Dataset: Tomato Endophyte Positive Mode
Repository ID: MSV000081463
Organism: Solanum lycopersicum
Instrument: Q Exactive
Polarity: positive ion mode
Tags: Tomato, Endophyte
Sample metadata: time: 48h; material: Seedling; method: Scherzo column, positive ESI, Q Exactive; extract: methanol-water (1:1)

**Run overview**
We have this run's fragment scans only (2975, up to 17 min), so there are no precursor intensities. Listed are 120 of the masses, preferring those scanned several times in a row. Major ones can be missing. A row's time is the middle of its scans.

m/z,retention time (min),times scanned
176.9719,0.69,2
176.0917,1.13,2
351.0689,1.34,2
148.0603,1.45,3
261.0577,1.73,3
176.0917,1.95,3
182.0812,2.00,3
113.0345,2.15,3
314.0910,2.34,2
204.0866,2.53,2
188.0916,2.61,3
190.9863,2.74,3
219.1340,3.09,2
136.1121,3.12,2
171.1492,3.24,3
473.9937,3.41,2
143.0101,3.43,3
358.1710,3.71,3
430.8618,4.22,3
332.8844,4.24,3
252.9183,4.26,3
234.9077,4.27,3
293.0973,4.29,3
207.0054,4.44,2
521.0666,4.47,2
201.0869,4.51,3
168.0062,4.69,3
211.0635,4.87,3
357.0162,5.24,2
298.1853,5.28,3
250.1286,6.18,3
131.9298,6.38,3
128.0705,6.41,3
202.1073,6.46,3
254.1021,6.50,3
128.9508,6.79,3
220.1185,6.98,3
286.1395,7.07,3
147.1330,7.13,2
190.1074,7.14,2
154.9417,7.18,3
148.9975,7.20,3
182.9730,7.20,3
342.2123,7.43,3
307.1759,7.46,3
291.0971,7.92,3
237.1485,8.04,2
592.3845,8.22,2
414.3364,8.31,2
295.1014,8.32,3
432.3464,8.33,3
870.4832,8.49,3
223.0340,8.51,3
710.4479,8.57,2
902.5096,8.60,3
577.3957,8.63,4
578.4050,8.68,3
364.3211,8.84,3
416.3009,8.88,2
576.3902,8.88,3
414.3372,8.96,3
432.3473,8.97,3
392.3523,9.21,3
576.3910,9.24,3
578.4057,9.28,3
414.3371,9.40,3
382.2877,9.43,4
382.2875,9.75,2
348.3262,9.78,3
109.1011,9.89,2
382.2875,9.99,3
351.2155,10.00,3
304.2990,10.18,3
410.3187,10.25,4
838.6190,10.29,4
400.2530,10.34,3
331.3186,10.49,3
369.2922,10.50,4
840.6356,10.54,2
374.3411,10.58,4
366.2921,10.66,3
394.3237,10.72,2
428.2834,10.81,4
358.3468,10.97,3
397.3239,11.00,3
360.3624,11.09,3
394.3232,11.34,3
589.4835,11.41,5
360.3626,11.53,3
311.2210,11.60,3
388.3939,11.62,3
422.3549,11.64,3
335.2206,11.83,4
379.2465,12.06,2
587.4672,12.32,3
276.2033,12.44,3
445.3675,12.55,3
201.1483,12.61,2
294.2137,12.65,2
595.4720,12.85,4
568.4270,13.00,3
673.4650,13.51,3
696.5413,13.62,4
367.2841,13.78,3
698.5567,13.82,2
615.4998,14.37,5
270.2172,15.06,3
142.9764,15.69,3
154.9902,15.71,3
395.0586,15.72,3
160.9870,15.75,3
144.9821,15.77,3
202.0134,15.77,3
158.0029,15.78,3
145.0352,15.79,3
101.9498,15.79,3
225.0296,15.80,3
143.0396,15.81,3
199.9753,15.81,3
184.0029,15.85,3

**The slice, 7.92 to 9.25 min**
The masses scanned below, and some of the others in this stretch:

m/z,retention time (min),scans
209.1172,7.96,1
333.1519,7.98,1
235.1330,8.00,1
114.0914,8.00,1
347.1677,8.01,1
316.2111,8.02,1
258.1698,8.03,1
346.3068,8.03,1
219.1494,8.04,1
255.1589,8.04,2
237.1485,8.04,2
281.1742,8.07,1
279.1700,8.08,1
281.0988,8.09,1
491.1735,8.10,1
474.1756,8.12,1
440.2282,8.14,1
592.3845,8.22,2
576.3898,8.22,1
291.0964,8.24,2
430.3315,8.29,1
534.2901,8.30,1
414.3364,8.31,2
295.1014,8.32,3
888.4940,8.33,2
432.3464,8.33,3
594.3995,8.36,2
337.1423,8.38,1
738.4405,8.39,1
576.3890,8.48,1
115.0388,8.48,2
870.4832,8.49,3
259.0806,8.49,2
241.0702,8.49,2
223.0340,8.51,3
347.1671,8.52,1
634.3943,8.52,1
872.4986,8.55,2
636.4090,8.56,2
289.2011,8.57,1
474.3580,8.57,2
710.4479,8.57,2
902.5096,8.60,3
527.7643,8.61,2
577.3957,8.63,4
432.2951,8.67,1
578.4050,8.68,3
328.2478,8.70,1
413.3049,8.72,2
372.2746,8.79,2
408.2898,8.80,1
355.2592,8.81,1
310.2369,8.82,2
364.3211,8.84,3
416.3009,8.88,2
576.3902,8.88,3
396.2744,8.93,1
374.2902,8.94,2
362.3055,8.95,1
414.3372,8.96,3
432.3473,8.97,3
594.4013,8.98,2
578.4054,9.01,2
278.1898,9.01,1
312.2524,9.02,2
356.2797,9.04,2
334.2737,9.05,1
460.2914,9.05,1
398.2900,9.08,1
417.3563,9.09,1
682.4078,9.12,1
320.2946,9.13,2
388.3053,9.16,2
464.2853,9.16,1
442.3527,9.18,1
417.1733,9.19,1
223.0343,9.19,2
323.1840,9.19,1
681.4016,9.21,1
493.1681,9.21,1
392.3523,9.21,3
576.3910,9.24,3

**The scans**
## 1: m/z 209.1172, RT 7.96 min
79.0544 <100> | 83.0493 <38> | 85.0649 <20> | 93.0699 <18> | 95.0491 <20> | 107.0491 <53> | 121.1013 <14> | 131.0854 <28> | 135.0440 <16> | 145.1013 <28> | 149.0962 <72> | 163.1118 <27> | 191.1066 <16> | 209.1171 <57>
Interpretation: Tentatively 12-hydroxyjasmonic acid, O=C(O)CC1CCC(=O)C1CC=CCCO or a related isomer (C12H18O4, [M+H-H2O]+). (p = 0.62).
Chance of each structure for C12H18O4 [M+H-H2O]+:
  12-hydroxyjasmonic acid, O=C(O)CC1CCC(=O)C1CC=CCCO 0.22
  4'-hydroxyjasmonic acid, CC(O)C=CCC1C(=O)CCC1CC(=O)O 0.06
  something else 0.72
Assigned peaks:
  79.0544: C6H7+
  83.0493: C5H7O+
  85.0649: C5H9O+
  93.0699: C7H9+
  95.0491: C6H7O+
  107.0491: C7H7O+
  121.1013: C9H13+
  131.0854: C10H11+
  135.0440: C8H7O2+
  145.1013: C11H13+
  149.0962: C10H13O+
  163.1118: C11H15O+
  191.1066: C12H15O2+
  209.1171: precursor

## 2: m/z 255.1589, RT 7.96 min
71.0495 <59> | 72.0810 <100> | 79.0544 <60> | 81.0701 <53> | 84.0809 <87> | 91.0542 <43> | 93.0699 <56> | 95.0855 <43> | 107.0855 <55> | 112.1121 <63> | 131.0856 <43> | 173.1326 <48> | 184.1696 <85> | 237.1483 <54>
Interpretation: Precursor loses H2O to 237.1483. Small ions: 112.1121 C7H14N+, 107.0855 C8H11+, 95.0855 C7H11+, 93.0699 C7H9+, 91.0542 C7H7+, 84.0809 C5H10N+, 81.0701 C6H9+, 79.0544 C6H7+, 72.0810 C4H10N+, 71.0495 C4H7O+.

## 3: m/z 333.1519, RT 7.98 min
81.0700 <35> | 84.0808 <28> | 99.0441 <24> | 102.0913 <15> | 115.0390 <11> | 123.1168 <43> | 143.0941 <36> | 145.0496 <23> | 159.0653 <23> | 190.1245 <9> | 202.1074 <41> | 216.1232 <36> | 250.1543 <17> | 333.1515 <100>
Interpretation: Small ions: 123.1168 C9H15+, 115.0390 C5H7O3+, 102.0913 C5H12NO+, 99.0441 C5H7O2+, 84.0808 C5H10N+, 81.0700 C6H9+.

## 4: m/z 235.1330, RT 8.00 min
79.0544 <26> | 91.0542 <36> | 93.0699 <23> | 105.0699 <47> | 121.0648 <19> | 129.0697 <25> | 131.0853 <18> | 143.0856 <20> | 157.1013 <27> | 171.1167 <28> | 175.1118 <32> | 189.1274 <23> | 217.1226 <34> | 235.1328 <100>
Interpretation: Precursor loses H2O to 217.1226, CH2O2 to 189.1274, C2H4O2 to 175.1118, CH2O2 + H2O to 171.1167. Small ions: 171.1167 C13H15+, 157.1013 C12H13+, 143.0856 C11H11+, 131.0853 C10H11+, 129.0697 C10H9+, 121.0648 C8H9O+, 105.0699 C8H9+, 93.0699 C7H9+, 91.0542 C7H7+, 79.0544 C6H7+.

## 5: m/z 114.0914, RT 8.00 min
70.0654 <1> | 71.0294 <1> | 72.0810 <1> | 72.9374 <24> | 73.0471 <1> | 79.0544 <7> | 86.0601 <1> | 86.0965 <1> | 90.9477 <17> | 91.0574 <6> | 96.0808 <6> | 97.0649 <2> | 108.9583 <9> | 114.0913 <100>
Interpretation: Best ion formula, uncertain: C6H12NO+.

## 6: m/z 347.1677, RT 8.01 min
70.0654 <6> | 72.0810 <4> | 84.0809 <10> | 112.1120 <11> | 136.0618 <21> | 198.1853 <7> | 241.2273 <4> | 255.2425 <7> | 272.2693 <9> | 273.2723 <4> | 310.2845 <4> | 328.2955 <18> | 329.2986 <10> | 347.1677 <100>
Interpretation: Small ions: 136.0618 C5H6N5+, 112.1120 C7H14N+, 84.0809 C5H10N+, 72.0810 C4H10N+, 70.0654 C4H8N+.

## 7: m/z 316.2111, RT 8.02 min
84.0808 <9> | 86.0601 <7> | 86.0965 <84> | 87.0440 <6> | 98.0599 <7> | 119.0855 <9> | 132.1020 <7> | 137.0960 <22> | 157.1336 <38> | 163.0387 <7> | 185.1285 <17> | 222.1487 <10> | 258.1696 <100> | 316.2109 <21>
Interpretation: Best ion formula, uncertain: C16H30NO5+. (p = 0.61).
Assigned peaks:
  84.0808: C5H10N+
  86.0601: C4H8NO+
  86.0965: C5H12N+
  87.0440: C4H7O2+
  98.0599: C5H8NO+
  119.0855: C9H11+
  132.1020: C6H14NO2+
  137.0960: C9H13O+
  163.0387: C9H7O3+
  222.1487: C13H20NO2+
  258.1696: C13H24NO4+
  316.2109: precursor

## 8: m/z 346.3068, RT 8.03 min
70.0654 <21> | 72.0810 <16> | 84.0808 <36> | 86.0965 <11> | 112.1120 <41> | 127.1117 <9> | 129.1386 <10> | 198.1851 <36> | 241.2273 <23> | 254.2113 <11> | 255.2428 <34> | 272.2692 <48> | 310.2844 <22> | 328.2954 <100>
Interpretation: Best ion formula, uncertain: C18H40N3O3+. This scan alone may not settle the call. (p = 0.66).
Assigned peaks:
  70.0654: C4H8N+
  72.0810: C4H10N+
  84.0808: C5H10N+
  86.0965: C5H12N+
  112.1120: C7H14N+
  127.1117: C8H15O+
  129.1386: C7H17N2+
  198.1851: C12H24NO+
  241.2273: C14H29N2O+
  254.2113: C15H28NO2+
  255.2428: C15H31N2O+
  272.2692: C15H34N3O+
  310.2844: C18H36N3O+
  328.2954: C18H38N3O2+

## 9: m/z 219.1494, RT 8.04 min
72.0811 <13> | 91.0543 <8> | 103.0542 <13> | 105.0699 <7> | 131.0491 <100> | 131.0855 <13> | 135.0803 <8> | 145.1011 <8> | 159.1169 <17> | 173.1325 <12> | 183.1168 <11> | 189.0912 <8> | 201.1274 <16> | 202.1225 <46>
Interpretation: Tentatively Cinnamoyl putrescin, NCCCCNC(=O)C=Cc1ccccc1 or a related isomer (C13H18N2O, [M+H]+). (p = 0.70).
Chance of each structure for C13H18N2O [M+H]+:
  Cinnamoyl putrescin, NCCCCNC(=O)C=Cc1ccccc1 0.46
  something else 0.54
Assigned peaks:
  72.0811: C4H10N+
  91.0543: C7H7+
  103.0542: C8H7+
  105.0699: C8H9+
  131.0491: C9H7O+
  131.0855: C10H11+
  135.0803: C9H11O+
  145.1011: C11H13+
  159.1169: C12H15+
  202.1225: C13H16NO+

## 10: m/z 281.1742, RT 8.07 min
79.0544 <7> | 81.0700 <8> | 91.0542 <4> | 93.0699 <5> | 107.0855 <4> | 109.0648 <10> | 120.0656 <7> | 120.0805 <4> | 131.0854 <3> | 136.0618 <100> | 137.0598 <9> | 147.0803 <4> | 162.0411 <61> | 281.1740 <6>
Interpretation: The ion is C16H25O4+. This scan alone may not settle the call. Some main peaks are unassigned, so the spectrum may be mixed.

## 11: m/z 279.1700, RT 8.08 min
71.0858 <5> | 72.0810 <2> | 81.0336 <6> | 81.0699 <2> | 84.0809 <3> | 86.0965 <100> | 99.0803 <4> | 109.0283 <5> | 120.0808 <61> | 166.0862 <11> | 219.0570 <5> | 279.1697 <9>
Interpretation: C15H22N2O3, [M+H]+: H-Leu-Phe-OH or an isomer (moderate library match). CC(C)CC(N)C(=O)NC(Cc1ccccc1)C(=O)O.
Assigned peaks:
  72.0810: C4H10N+
  81.0699: C6H9+
  84.0809: C5H10N+
  86.0965: C5H12N+
  120.0808: C8H10N+
  166.0862: C9H12NO2+
  279.1697: precursor

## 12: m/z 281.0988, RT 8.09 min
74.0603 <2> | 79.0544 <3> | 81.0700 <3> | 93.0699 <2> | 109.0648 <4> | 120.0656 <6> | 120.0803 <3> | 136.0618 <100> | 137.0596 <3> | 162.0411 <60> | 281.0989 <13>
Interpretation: [M+H]+ of C10H12N6O4; best candidate, uncertain: 3-hydroxy-2-(7H-purin-6-ylcarbamoylamino)butanoic acid, CC(O)C(NC(=O)Nc1ncnc2nc[nH]c12)C(=O)O. (p = 0.65).
Chance of each structure for C10H12N6O4 [M+H]+:
  3-hydroxy-2-(7H-purin-6-ylcarbamoylamino)butanoic acid, CC(O)C(NC(=O)Nc1ncnc2nc[nH]c12)C(=O)O 0.65
  something else 0.35
Assigned peaks:
  120.0656: C4H10NO3+
  136.0618: C5H6N5+
  162.0411: C6H4N5O+
  281.0989: precursor

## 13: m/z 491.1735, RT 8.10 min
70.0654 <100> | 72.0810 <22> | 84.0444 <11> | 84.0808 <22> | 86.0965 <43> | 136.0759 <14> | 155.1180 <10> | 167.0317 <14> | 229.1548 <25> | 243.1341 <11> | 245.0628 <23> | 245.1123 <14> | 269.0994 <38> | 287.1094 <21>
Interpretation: Small ions: 155.1180 C8H15N2O+, 136.0759 C8H10NO+, 86.0965 C5H12N+, 84.0808 C5H10N+, 84.0444 C4H6NO+, 72.0810 C4H10N+, 70.0654 C4H8N+.

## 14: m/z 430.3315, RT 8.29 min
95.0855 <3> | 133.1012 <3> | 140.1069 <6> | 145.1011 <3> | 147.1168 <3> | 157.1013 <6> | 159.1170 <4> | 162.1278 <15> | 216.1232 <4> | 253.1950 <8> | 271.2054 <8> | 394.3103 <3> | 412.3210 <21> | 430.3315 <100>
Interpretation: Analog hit: Solasodine | CC1CCC2(NC1)OC1CC3C4CC=C5CC(O)CCC5(C)C4CCC3(C)C1C2C | [M+H]+ | delta +15.9949 | +O. That gives C27H43NO3 ([M+H]+). The scaffold is a hypothesis.
Assigned peaks:
  95.0855: C7H11+
  133.1012: C10H13+
  140.1069: C8H14NO+
  145.1011: C11H13+
  147.1168: C11H15+
  157.1013: C12H13+
  159.1170: C12H15+
  253.1950: C19H25+
  271.2054: C19H27O+
  412.3210: C27H42NO2+
  430.3315: precursor

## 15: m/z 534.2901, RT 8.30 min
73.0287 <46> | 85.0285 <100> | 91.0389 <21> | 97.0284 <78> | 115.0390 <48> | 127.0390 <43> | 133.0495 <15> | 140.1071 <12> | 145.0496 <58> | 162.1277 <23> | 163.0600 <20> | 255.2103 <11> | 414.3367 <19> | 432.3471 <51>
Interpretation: The ion is C25H44NO11+. (p = 0.97).
Assigned peaks:
  73.0287: C3H5O2+
  85.0285: C4H5O2+
  91.0389: C3H7O3+
  97.0284: C5H5O2+
  115.0390: C5H7O3+
  127.0390: C6H7O3+
  133.0495: C5H9O4+
  145.0496: C6H9O4+
  162.1277: C11H16N+
  163.0600: C6H11O5+
  255.2103: C19H27+

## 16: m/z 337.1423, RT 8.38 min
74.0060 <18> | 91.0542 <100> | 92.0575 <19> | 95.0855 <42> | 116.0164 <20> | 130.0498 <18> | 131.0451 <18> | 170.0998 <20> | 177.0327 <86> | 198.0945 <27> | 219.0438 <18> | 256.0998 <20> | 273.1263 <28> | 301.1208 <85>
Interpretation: C13H25N2O6S+; most likely C13H24N2O6S as [M+H]+. No structure assigned. (p = 0.97).
Chance of each structure for C13H24N2O6S [M+H]+:
  CCCCCC(O)C(SCC(N)C(=O)NCC(=O)O)C(=O)O (in silico) 0.13
  something else 0.87
Assigned peaks:
  74.0060: C2H4NS+
  91.0542: C7H7+
  95.0855: C7H11+
  116.0164: C4H6NOS+
  130.0498: C5H8NO3+
  131.0451: C4H7N2O3+
  170.0998: C9H16NS+
  198.0945: C10H16NOS+
  219.0438: C7H11N2O4S+
  256.0998: C12H18NO3S+
  273.1263: C12H21N2O3S+
  301.1208: C13H21N2O4S+

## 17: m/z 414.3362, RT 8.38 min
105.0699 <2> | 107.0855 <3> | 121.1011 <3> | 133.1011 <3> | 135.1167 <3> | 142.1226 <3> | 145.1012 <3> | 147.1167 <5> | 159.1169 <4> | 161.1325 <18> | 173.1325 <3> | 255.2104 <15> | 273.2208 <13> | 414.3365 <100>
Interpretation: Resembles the [M+H]+ spectrum of Tomatidine (CC1CCC2(NC1)OC1CC3C4CCC5CC(O)CCC5(C)C4CCC3(C)C1C2C, m/z 416.3523); the precursor differs by -H2. So [M+H]+ of C27H43NO2. Treat the relationship as a lead only.
Assigned peaks:
  105.0699: C8H9+
  107.0855: C8H11+
  121.1011: C9H13+
  133.1011: C10H13+
  135.1167: C10H15+
  145.1012: C11H13+
  147.1167: C11H15+
  159.1169: C12H15+
  161.1325: C12H17+
  173.1325: C13H17+
  255.2104: C19H27+
  414.3365: precursor

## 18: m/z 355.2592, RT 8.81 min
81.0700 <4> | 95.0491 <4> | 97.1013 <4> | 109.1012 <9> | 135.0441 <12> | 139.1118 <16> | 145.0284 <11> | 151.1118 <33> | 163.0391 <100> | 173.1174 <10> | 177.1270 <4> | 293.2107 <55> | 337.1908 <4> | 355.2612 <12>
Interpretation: Small ions: 173.1174 C9H17O3+, 151.1118 C10H15O+, 139.1118 C9H15O+, 109.1012 C8H13+.

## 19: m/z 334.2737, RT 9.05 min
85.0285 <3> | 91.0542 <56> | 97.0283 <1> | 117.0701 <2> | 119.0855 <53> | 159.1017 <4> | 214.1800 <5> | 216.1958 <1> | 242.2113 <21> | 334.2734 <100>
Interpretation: C21H36NO2+; most likely C21H36NO2 as [M]+. No structure assigned. (p = 0.83).
Chance of each structure for C21H36NO2 [M]+:
  C[N+](C)(CCCCCCCCCCCC(=O)O)Cc1ccccc1 (in silico) 0.12
  CCc1ccc(C[N+](C)(C)CCCCCCCCCC(=O)O)cc1 (in silico) 0.04
  something else 0.84
Assigned peaks:
  85.0285: C4H5O2+
  91.0542: C7H7+
  119.0855: C9H11+
  214.1800: C12H24NO2+
  242.2113: C14H28NO2+
  334.2734: precursor

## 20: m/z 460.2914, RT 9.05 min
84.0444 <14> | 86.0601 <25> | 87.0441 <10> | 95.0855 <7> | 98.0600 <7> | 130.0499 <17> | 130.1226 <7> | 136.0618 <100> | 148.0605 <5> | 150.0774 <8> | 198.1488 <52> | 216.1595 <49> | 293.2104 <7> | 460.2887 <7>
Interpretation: Small ions: 150.0774 C6H8N5+, 136.0618 C5H6N5+, 130.1226 C7H16NO+, 130.0499 C5H8NO3+, 98.0600 C5H8NO+, 95.0855 C7H11+, 87.0441 C4H7O2+, 86.0601 C4H8NO+, 84.0444 C4H6NO+. Formula candidates: C24H38N5O4+ 0.15.

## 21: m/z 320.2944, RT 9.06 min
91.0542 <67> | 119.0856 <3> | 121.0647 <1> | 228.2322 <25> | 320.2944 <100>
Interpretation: C21H38NO+; most likely C21H38NO as [M]+. No structure assigned. (p = 0.92).
Chance of each structure for C21H38NO [M]+:
  benzyl-(12-hydroxydodecyl)-dimethylazanium, C[N+](C)(CCCCCCCCCCCCO)Cc1ccccc1 0.48
  benzyl-(2-hydroxydodecyl)-dimethylazanium, CCCCCCCCCCC(O)C[N+](C)(C)Cc1ccccc1 0.12
  benzyl-(11-hydroxydodecyl)-dimethylazanium, CC(O)CCCCCCCCCC[N+](C)(C)Cc1ccccc1 0.10
  something else 0.30
Assigned peaks:
  91.0542: C7H7+
  119.0856: C9H11+
  228.2322: C14H30NO+
  320.2944: precursor

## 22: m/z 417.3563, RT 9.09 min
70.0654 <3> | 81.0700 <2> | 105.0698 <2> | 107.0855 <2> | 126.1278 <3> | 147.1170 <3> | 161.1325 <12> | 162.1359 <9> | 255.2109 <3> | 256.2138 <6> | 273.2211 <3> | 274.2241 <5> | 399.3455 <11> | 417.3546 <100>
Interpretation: [M+H]+ of C27H45NO2; best candidate, uncertain: Tomatidine, CC1CCC2(NC1)OC1CC3C4CCC5CC(O)CCC5(C)C4CCC3(C)C1C2C. The selected precursor is its M+1 isotope peak. (p = 0.63)

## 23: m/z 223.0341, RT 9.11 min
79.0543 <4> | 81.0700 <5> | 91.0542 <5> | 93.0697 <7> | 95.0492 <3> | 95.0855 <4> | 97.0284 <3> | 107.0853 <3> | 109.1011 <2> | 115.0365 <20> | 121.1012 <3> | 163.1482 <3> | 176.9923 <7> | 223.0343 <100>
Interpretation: Best ion formula, uncertain: C5H13NaO6P+. This ion alone may not settle the call.

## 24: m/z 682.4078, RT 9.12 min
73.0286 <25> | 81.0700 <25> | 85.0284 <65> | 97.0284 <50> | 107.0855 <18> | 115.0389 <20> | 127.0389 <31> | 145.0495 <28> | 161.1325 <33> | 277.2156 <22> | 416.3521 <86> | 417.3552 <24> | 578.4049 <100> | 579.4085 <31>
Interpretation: Small ions: 161.1325 C12H17+, 127.0389 C6H7O3+, 115.0389 C5H7O3+, 107.0855 C8H11+, 97.0284 C5H5O2+, 85.0284 C4H5O2+, 81.0700 C6H9+, 73.0286 C3H5O2+.

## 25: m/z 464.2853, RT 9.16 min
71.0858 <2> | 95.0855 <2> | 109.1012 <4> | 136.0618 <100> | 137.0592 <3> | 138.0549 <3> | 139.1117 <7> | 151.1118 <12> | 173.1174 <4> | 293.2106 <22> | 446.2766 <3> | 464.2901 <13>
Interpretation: C23H38N5O5+; most likely C23H37N5O5 as [M+H]+. No structure assigned. (p = 0.72).
Assigned peaks:
  109.1012: C8H13+
  136.0618: C5H6N5+
  139.1117: C9H15O+
  151.1118: C10H15O+
  293.2106: C18H29O3+
  464.2901: precursor

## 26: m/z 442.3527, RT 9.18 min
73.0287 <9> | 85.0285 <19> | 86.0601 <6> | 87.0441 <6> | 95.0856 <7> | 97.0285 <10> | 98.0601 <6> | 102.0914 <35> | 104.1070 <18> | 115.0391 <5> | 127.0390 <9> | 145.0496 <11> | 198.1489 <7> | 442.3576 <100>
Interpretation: Formula candidates: C25H48NO5+ 0.89. Under C25H48NO5+: assigned product ions: 198.1489 C11H20NO2+, 145.0496 C6H9O4+, 127.0390 C6H7O3+, 115.0391 C5H7O3+, 104.1070 C5H14NO+, 102.0914 C5H12NO+, 98.0601 C5H8NO+, 97.0285 C5H5O2+, 95.0856 C7H11+, 87.0441 C4H7O2+, 86.0601 C4H8NO+, 85.0285 C4H5O2+, 73.0287 C3H5O2+.

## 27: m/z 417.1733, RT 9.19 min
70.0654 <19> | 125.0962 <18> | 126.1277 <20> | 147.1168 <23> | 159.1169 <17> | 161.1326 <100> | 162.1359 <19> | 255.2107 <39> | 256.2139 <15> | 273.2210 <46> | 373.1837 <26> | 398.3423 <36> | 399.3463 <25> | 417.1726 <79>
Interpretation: Precursor loses CO2 to 373.1837. Small ions: 161.1326 C12H17+, 159.1169 C12H15+, 147.1168 C11H15+, 126.1277 C8H16N+, 125.0962 C8H13O+, 70.0654 C4H8N+.

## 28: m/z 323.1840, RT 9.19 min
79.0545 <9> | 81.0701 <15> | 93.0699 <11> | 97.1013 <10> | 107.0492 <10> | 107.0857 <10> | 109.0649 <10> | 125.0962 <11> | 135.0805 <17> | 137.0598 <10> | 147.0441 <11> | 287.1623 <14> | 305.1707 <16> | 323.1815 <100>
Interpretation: Precursor loses 2 H2O to 287.1623. Small ions: 135.0805 C9H11O+, 125.0962 C8H13O+, 109.0649 C7H9O+, 107.0857 C8H11+, 107.0492 C7H7O+, 97.1013 C7H13+, 93.0699 C7H9+, 81.0701 C6H9+, 79.0545 C6H7+.

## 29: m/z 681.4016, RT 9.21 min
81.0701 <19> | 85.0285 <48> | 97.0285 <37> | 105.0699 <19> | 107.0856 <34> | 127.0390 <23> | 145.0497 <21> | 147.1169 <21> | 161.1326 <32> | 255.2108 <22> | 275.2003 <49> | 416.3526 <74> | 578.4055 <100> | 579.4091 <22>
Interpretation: Small ions: 161.1326 C12H17+, 147.1169 C11H15+, 145.0497 C6H9O4+, 127.0390 C6H7O3+, 107.0856 C8H11+, 105.0699 C8H9+, 97.0285 C5H5O2+, 85.0285 C4H5O2+, 81.0701 C6H9+.

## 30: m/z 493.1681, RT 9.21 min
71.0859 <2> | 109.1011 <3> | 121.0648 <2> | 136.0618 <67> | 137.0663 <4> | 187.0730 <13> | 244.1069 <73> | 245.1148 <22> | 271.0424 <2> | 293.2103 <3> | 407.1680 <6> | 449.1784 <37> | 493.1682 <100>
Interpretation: C22H30NaO11+; most likely C22H30O11 as [M+Na]+. No structure assigned. (p = 0.70).
Assigned peaks:
  187.0730: C10H12NaO2+
  244.1069: C13H17NaO3+•
  245.1148: C13H18NaO3+
  407.1680: C19H28NaO8+
  449.1784: C21H30NaO9+
  493.1682: precursor

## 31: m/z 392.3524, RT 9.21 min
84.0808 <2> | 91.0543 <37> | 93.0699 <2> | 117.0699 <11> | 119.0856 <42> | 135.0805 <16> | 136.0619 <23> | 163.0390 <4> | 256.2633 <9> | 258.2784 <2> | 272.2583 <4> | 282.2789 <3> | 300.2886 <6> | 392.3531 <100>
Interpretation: Best ion formula, uncertain: C25H46NO2+. (p = 0.57).
Assigned peaks:
  84.0808: C5H10N+
  91.0543: C7H7+
  93.0699: C7H9+
  117.0699: C9H9+
  119.0856: C9H11+
  135.0805: C9H11O+
  256.2633: C16H34NO+
  258.2784: C16H36NO+
  272.2583: C16H34NO2+
  282.2789: C18H36NO+
  300.2886: C18H38NO2+
  392.3531: precursor

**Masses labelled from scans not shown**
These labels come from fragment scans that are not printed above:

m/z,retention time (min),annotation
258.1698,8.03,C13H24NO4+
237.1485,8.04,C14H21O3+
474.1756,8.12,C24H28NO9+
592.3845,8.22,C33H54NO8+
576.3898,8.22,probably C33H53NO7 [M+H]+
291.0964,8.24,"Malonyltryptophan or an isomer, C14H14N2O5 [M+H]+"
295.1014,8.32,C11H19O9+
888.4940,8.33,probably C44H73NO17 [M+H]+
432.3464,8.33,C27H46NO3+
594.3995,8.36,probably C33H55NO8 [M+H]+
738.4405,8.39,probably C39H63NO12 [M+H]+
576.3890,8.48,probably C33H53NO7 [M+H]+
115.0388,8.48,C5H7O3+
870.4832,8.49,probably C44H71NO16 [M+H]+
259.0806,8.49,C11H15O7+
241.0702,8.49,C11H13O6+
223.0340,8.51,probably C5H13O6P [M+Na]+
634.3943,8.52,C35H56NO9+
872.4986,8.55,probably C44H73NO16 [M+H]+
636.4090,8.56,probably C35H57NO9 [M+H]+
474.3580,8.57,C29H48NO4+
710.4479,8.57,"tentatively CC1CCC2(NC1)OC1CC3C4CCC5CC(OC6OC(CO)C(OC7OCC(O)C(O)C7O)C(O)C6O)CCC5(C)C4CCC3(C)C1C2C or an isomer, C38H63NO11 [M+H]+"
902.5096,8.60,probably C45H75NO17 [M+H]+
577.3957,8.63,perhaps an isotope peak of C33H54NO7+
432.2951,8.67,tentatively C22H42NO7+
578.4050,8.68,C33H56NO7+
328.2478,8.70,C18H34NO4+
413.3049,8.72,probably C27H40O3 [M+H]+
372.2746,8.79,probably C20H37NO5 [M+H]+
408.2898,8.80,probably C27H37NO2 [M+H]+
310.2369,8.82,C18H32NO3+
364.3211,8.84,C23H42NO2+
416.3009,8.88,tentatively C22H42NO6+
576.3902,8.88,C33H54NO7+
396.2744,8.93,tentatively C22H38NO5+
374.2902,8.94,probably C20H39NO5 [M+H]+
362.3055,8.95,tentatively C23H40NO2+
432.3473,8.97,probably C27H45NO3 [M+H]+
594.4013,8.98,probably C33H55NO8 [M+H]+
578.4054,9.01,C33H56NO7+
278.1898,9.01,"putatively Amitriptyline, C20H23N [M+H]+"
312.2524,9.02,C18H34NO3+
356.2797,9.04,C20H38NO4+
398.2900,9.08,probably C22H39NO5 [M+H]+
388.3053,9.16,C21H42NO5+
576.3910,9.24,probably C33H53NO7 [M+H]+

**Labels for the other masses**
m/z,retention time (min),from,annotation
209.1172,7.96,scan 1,"tentatively 12-hydroxyjasmonic acid or an isomer, C12H18O4 [M+H-H2O]+"
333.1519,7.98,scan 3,unknown
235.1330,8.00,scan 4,unknown
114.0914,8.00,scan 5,tentatively C6H12NO+
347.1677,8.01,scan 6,unknown
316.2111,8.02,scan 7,tentatively C16H30NO5+
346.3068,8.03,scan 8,tentatively C18H40N3O3+
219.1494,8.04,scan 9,"tentatively Cinnamoyl putrescin or an isomer, C13H18N2O [M+H]+"
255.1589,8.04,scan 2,unknown
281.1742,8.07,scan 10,probably C16H25O4+ (the spectrum may be mixed)
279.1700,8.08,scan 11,"tentatively H-Leu-Phe-OH or an isomer, C15H22N2O3 [M+H]+"
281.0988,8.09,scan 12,"tentatively 3-hydroxy-2-(7H-purin-6-ylcarbamoylamino)butanoic acid, C10H12N6O4 [M+H]+"
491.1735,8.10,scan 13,unknown
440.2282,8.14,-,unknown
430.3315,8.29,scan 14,probably C27H43NO3 [M+H]+
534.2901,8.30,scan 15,C25H44NO11+
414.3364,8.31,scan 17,probably C27H43NO2 [M+H]+
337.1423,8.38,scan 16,probably C13H24N2O6S [M+H]+
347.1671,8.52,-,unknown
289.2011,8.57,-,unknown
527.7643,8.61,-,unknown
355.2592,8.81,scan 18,unknown
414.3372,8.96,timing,probably [M+H-H2O]+ of the molecule that gives 432.3473 (C27H45NO3)
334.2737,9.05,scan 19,probably C21H36NO2 [M]+
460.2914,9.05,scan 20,unknown
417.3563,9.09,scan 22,perhaps an isotope peak of C27H46NO2+
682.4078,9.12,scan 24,unknown
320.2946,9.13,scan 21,probably C21H38NO [M]+
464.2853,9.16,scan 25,probably C23H37N5O5 [M+H]+
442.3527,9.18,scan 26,unknown
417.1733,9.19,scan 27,unknown
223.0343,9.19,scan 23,tentatively C5H13NaO6P+
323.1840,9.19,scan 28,unknown
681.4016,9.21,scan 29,unknown
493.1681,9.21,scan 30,probably C22H30O11 [M+Na]+
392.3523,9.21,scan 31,tentatively C25H46NO2+

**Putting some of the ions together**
- At 8.97 min, 2 masses probably come from one molecule, C27H45NO3: 432.3473 [M+H]+ and 414.3372 [M+H-H2O]+.